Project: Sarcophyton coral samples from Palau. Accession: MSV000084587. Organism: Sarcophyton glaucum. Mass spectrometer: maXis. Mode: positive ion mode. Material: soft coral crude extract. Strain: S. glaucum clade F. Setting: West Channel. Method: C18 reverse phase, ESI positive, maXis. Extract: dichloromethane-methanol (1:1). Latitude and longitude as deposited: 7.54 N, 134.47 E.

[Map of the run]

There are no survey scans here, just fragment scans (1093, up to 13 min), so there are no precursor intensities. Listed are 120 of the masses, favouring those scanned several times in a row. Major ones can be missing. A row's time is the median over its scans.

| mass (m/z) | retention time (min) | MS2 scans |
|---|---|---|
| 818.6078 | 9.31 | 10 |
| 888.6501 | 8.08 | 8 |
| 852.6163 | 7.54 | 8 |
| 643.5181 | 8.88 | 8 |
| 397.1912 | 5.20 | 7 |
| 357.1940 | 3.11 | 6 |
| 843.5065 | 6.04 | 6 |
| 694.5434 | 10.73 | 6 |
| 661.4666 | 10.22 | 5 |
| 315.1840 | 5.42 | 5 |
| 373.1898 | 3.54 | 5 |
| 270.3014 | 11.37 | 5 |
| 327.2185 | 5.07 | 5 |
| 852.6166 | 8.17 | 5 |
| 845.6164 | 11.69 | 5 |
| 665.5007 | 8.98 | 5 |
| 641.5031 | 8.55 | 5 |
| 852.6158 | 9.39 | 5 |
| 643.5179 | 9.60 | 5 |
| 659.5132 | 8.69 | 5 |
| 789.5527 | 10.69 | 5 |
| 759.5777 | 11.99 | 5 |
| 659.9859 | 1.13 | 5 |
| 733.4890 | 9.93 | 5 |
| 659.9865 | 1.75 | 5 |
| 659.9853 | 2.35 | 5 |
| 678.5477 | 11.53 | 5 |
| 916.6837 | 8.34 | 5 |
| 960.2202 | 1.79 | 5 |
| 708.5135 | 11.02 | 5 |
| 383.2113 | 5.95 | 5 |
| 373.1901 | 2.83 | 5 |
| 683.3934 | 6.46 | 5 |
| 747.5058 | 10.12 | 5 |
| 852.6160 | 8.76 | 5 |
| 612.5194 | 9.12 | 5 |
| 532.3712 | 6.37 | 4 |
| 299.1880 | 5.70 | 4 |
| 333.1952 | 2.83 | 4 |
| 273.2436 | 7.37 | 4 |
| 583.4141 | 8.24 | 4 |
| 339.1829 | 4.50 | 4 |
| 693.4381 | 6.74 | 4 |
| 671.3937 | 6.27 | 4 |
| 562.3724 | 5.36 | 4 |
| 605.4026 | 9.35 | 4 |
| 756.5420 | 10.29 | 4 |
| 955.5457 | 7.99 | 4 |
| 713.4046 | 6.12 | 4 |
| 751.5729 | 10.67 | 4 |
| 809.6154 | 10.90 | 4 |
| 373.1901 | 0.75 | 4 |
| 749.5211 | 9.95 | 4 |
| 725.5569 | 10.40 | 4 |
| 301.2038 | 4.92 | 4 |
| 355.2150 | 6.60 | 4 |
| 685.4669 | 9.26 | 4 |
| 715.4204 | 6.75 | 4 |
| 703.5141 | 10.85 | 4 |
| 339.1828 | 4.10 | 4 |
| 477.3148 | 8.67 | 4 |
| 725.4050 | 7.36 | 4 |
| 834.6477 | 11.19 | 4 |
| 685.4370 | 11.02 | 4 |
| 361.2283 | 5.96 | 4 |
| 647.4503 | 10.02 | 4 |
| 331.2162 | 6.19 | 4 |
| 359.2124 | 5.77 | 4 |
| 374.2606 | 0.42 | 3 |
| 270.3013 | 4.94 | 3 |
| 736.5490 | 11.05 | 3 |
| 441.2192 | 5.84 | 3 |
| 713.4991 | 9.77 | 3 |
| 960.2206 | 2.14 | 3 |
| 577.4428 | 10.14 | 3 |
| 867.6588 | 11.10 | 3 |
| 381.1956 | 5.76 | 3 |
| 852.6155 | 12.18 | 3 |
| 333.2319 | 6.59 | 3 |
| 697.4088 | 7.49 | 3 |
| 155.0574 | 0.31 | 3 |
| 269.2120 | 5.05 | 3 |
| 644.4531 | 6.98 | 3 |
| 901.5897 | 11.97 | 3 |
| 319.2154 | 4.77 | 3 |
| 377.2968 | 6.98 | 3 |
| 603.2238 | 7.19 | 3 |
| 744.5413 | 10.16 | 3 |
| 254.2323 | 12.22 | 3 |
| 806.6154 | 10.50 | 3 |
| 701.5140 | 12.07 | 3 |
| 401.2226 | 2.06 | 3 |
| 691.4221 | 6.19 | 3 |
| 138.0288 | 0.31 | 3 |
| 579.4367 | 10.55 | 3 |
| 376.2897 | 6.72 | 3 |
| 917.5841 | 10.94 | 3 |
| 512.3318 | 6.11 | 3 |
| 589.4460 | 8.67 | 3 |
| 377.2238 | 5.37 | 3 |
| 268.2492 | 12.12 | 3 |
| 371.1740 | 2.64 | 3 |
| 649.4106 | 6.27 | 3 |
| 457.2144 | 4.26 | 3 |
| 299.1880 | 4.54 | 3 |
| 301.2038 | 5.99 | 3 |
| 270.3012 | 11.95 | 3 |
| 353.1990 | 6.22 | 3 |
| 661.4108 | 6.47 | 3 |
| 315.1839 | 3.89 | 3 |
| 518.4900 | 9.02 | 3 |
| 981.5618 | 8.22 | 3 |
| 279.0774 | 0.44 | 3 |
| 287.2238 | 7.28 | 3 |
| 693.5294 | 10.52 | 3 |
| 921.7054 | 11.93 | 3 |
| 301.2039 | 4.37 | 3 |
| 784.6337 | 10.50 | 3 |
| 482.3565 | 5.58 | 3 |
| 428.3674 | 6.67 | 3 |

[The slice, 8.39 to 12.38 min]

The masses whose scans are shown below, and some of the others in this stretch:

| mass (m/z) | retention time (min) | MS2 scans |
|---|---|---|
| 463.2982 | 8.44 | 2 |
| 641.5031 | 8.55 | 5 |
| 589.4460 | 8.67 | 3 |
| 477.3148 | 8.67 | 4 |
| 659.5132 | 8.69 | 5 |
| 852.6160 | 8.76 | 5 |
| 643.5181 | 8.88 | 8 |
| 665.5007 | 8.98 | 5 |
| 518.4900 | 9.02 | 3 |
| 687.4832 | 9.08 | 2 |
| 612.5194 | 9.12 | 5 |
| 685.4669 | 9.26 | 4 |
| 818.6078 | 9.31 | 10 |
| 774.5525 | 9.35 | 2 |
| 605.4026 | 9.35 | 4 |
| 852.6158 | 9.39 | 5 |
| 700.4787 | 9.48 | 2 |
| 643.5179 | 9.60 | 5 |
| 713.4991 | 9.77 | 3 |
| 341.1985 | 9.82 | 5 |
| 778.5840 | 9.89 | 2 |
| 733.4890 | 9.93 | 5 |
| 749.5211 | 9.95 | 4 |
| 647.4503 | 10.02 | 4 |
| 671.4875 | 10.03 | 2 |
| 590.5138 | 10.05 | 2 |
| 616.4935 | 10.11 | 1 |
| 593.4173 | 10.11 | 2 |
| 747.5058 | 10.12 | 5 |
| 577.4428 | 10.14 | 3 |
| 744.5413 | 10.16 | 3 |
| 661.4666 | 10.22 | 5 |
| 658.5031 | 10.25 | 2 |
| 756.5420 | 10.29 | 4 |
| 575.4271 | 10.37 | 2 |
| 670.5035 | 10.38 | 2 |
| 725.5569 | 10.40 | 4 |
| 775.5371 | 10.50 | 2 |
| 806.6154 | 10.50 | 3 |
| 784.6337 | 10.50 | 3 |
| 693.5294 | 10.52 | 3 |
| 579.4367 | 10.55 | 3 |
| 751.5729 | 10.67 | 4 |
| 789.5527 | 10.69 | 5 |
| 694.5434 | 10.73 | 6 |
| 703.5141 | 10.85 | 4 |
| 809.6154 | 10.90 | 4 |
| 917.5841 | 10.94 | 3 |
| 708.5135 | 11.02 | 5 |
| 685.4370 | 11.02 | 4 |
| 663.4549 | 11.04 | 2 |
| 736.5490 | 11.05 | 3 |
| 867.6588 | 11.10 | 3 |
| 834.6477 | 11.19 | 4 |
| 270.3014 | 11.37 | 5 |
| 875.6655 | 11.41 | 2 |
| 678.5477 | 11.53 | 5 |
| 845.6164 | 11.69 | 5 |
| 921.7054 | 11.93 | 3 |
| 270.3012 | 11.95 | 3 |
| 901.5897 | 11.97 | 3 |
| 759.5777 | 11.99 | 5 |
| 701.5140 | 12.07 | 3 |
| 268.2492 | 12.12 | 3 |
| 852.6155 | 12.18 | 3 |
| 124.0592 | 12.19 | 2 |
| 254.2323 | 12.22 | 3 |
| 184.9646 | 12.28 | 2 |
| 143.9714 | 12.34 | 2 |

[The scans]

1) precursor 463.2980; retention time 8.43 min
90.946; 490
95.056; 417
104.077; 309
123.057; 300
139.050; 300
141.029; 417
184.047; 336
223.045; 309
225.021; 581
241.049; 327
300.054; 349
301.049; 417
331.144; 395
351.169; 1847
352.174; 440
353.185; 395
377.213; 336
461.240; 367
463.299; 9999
By mass alone: 141.029 C5H5N2O3+, 139.050 C6H7N2O2+. No formula scored well. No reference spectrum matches.

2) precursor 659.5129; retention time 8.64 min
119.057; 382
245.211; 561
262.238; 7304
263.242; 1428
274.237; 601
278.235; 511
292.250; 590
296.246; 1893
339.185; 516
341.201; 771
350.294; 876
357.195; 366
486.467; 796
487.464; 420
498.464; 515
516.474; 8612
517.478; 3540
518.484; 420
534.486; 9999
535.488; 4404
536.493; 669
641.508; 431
Candidate ion formulas, none certain: C36H72N2O6P+, score 0.63. Top candidate: [M+H]+ of C36H71N2O6P. Assuming C36H72N2O6P+: fragment formulas: 534.486 C34H64NO3+, 486.467 C33H60NO+, 274.237 C15H32NO3+, 262.238 C14H32NO3+, 245.211 C14H29O3+. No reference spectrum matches.

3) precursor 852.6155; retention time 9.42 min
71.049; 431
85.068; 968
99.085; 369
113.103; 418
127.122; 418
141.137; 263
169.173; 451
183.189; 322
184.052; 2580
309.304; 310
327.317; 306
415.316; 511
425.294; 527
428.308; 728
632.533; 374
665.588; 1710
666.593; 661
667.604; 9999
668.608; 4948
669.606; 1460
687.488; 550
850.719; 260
Best ion formula, uncertain: C48H87NO9P+.
Assigned peaks: 71.049 C4H7O+ | 665.588 C45H77O3+ | 667.604 C45H79O3+

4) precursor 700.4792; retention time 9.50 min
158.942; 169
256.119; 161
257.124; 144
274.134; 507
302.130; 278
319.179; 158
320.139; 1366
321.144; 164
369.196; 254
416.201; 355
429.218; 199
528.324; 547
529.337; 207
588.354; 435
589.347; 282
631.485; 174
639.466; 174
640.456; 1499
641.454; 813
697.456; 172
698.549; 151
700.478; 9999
Best ion formula, uncertain: C41H66NO8+. A better scan would help confirm this.

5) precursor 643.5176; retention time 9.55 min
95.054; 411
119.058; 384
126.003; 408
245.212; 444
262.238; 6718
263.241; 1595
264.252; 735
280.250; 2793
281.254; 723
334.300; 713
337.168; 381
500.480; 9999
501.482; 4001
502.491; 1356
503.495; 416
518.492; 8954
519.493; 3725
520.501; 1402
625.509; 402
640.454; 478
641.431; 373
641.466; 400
Candidate ion formulas, none certain: C36H72N2O5P+, score 0.69. Top candidate: [M+H]+ of C36H71N2O5P. Assuming C36H72N2O5P+: assigned ions: 625.509 C36H70N2O4P+, 518.492 C34H64NO2+. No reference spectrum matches.

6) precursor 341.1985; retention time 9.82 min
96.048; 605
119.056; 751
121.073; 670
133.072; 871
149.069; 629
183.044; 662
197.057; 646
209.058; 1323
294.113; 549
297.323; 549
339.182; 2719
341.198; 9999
Candidate ion formulas, none certain: C19H25N4O2+, score 0.28. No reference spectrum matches.

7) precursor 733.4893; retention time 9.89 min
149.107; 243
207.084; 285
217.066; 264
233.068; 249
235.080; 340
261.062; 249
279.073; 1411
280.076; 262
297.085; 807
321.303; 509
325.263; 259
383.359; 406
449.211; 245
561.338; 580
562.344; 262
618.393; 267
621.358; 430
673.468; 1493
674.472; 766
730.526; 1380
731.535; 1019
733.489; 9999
Mass differences fit C2H4O2 to 673.468. By mass alone: 149.107 C9H13N2+. No formula scored well. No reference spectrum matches.

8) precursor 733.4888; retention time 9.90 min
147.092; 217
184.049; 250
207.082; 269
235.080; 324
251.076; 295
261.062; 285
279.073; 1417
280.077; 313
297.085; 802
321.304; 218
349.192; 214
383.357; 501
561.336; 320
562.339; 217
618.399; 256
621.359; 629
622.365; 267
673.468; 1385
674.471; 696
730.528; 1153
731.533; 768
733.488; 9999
Mass differences fit C2H4O2 to 673.468. By mass alone: 147.092 C9H11N2+. No formula scored well. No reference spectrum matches.

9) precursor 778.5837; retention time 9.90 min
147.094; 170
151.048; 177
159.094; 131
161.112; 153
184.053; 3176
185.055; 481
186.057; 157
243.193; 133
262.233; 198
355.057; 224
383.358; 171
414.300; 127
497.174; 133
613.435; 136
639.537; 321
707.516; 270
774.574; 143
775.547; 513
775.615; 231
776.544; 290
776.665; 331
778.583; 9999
Best ion formula, uncertain: C43H81NNaO9+. Another ion of the same compound would help confirm this.
Assigned peaks: 184.053 C12H8O2+• | 414.300 C26H40NO3+ | 778.583 C43H81NNaO9+ (precursor)

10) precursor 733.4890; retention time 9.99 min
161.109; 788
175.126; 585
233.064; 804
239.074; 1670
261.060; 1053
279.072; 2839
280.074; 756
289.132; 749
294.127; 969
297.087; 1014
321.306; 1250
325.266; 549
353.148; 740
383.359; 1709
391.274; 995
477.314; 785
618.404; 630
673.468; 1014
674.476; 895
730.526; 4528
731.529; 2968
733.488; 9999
Mass differences fit C2H4O2 to 673.468. No formula scored well. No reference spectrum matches.

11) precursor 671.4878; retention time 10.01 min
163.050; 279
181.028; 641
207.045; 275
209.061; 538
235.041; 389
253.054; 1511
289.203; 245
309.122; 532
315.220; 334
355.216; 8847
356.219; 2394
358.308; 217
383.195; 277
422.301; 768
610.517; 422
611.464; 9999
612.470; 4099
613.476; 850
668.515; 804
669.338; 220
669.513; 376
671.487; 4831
[M+Na]+ of C39H68O7; a weak lead is Uvaricin, CCCCCCCCCCC(OC(C)=O)C1CCC(C2CCC(C(O)CCCCCCCCCCCCC3=CC(C)OC3=O)O2)O1 or something close to it.

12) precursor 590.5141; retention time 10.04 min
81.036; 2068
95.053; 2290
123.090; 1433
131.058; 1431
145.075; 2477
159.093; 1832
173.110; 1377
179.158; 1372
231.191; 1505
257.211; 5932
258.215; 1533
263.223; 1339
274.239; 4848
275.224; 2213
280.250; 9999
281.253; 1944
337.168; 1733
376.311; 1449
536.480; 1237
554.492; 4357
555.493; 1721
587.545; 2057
Mass differences fit 2 H2O to 554.492, 3 H2O to 536.480. No formula scored well. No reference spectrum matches.

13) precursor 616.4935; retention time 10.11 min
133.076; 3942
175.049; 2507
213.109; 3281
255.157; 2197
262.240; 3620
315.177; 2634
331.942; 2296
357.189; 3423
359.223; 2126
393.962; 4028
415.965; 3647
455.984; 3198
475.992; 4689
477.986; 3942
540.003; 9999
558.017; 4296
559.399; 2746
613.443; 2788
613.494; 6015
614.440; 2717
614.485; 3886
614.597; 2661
By mass alone: 133.076 C8H9N2+. No formula scored well. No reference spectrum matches.

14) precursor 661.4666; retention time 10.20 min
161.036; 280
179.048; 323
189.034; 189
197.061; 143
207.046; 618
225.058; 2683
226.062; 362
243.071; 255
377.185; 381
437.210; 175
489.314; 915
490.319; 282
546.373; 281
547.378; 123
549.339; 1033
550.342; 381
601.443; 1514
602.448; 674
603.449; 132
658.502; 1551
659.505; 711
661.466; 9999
Best ion formula, uncertain: C37H66NaO8+.

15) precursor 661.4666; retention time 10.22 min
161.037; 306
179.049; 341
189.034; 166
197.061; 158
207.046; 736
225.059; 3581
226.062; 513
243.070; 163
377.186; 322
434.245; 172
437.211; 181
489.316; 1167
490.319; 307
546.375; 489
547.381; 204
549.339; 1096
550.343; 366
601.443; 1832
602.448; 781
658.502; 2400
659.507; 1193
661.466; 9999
Best ion formula, uncertain: C37H66NaO8+.

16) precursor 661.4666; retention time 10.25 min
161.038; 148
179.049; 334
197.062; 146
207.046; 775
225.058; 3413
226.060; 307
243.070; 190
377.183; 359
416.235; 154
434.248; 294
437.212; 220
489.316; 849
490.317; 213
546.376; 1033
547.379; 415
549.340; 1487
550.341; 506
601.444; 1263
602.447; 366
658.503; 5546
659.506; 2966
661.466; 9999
Best ion formula, uncertain: C37H66NaO8+. A better scan would help confirm this. Some main peaks are unassigned, so the spectrum may be mixed.

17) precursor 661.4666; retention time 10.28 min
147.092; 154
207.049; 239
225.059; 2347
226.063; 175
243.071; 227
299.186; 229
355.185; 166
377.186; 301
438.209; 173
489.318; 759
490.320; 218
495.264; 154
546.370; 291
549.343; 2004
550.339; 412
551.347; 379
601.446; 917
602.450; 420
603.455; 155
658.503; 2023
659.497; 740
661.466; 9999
Best ion formula, uncertain: C37H66NaO8+.

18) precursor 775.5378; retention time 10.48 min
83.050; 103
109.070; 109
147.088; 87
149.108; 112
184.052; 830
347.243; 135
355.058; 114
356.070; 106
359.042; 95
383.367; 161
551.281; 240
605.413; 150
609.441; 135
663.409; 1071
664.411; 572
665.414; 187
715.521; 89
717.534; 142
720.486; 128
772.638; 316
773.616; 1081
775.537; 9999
By mass alone: 149.108 C9H13N2+. No formula scored well. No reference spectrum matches.

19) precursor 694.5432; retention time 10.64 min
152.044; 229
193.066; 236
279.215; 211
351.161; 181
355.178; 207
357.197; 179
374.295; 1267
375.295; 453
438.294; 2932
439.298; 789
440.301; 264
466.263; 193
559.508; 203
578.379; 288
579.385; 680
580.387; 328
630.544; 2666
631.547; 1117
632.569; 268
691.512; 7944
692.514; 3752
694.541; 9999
Likely inorganic or metal-containing ion. A better scan would help confirm this.

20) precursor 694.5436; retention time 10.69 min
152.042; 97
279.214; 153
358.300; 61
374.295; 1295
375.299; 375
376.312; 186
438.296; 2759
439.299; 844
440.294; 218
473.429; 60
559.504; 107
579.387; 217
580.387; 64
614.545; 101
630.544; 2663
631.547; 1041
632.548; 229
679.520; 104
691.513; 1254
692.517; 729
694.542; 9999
Likely inorganic or metal-containing ion. A better scan would help confirm this.

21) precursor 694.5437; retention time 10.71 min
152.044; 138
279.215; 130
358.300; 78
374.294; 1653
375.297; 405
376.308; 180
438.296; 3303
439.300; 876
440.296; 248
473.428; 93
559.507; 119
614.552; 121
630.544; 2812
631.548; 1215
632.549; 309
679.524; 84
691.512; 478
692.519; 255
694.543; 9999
Likely inorganic or metal-containing ion. A better scan would help confirm this.

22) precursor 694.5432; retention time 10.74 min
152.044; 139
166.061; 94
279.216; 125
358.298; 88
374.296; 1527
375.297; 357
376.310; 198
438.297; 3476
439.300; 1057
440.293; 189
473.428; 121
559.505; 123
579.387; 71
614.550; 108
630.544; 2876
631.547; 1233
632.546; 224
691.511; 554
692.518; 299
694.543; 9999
Likely inorganic or metal-containing ion. A better scan would help confirm this.

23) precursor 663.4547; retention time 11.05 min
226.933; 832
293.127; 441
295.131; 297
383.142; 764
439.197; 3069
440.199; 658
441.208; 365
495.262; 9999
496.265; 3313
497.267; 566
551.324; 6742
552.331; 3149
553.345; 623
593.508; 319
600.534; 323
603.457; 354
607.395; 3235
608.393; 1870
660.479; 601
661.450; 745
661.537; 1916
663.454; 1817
Composition C42H64O4P+; not identified further. A better scan would help confirm this.

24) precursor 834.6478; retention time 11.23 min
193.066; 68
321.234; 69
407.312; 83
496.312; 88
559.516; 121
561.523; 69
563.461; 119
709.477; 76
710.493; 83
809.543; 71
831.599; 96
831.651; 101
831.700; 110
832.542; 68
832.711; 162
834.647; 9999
Best ion formula, uncertain: C47H89NNaO9+. Another ion of the same compound would help confirm this.

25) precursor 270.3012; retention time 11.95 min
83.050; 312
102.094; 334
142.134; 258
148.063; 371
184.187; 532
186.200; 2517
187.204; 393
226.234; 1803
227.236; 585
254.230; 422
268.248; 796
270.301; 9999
No formula scored well. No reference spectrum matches.

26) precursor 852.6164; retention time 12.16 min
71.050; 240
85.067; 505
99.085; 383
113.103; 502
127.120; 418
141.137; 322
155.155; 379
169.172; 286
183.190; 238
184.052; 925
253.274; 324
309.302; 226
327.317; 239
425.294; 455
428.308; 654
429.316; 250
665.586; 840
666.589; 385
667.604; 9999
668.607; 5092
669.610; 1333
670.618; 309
Best ion formula, uncertain: C48H87NO9P+.
Assigned peaks: 667.604 C45H79O3+

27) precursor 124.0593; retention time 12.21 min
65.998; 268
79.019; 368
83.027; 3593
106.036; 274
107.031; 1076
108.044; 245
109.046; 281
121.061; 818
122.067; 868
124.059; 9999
Best ion formula, uncertain: C2H7N5Na+. The call may need more than this one scan.

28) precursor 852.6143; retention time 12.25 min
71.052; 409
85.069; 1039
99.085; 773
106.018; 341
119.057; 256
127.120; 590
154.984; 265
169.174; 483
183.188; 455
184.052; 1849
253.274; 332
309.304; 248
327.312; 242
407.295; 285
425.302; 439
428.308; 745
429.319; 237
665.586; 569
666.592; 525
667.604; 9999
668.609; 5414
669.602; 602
Best ion formula, uncertain: C48H87NO9P+.
Assigned peaks: 425.302 C21H46O6P+ | 667.604 C45H79O3+ | 668.609 C41H83NO3P+ | 669.602 C41H81O6+

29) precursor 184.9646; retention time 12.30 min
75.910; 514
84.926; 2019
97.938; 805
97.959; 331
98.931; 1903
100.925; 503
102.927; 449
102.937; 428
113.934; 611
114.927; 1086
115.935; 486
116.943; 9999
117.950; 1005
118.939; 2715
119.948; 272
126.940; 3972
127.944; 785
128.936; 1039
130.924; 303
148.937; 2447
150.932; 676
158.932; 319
Likely inorganic or metal-containing ion.

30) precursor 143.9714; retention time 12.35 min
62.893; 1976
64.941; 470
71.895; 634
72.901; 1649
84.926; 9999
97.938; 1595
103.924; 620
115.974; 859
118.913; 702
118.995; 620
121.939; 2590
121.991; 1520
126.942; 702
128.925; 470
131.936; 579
Likely inorganic or metal-containing ion.

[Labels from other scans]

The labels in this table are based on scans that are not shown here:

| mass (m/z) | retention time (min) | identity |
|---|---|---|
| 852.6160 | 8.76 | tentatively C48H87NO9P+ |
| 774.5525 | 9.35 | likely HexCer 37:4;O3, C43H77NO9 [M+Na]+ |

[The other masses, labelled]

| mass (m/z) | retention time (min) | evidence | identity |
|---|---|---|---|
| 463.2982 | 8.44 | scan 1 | unlabelled |
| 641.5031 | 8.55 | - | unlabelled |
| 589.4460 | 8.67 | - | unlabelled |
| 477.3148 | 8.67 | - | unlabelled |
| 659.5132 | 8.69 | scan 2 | unlabelled |
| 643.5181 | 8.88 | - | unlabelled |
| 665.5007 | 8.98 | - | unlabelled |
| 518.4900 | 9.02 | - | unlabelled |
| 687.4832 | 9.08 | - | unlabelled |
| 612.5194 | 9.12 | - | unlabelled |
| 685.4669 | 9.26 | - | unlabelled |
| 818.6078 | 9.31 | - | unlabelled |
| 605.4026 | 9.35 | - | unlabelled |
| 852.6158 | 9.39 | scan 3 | tentatively C48H87NO9P+ |
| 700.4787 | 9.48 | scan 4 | tentatively C41H66NO8+ |
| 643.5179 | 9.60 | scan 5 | unlabelled |
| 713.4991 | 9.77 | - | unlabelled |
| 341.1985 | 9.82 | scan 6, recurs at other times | unlabelled (perhaps background, or a peak's tail) |
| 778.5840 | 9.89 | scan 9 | tentatively C43H81NNaO9+ |
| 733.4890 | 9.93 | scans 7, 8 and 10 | unlabelled |
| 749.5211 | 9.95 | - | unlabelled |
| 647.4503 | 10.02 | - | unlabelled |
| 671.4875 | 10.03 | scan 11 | tentatively Uvaricin or an isomer, C39H68O7 [M+Na]+ |
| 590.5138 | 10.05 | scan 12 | unlabelled |
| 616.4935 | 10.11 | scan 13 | unlabelled |
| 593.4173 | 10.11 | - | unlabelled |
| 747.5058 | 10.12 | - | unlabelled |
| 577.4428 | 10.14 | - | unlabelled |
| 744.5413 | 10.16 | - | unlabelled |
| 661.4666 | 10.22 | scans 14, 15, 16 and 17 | tentatively C37H66NaO8+ |
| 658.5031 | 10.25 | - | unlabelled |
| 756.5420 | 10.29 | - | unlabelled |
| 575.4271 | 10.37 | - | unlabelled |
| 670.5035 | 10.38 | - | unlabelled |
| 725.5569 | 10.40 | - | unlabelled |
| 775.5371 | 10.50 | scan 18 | unlabelled |
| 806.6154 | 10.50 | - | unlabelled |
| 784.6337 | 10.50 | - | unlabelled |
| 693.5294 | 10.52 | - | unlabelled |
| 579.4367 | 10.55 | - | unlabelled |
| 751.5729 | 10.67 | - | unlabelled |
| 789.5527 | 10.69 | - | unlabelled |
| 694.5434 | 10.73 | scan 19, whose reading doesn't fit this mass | unlabelled |
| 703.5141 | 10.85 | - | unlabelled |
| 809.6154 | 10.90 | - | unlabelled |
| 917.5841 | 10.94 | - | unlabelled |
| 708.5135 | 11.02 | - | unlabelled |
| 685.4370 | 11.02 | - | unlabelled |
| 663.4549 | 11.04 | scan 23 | probably C42H64O4P+ |
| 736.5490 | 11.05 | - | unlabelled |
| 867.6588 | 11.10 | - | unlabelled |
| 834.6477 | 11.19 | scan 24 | tentatively C47H89NNaO9+ |
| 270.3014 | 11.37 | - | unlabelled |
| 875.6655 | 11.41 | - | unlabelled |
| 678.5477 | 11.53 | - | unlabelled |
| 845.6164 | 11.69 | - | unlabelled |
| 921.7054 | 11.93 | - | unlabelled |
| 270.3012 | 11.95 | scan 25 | unlabelled |
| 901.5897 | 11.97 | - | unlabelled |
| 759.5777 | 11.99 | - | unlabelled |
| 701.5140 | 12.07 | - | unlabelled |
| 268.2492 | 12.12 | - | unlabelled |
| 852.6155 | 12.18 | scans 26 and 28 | tentatively C48H87NO9P+ |
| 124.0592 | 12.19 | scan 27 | tentatively C2H7N5Na+ |
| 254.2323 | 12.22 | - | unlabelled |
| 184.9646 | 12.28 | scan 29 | probably an inorganic or metal-containing ion |
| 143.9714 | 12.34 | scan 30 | probably an inorganic or metal-containing ion |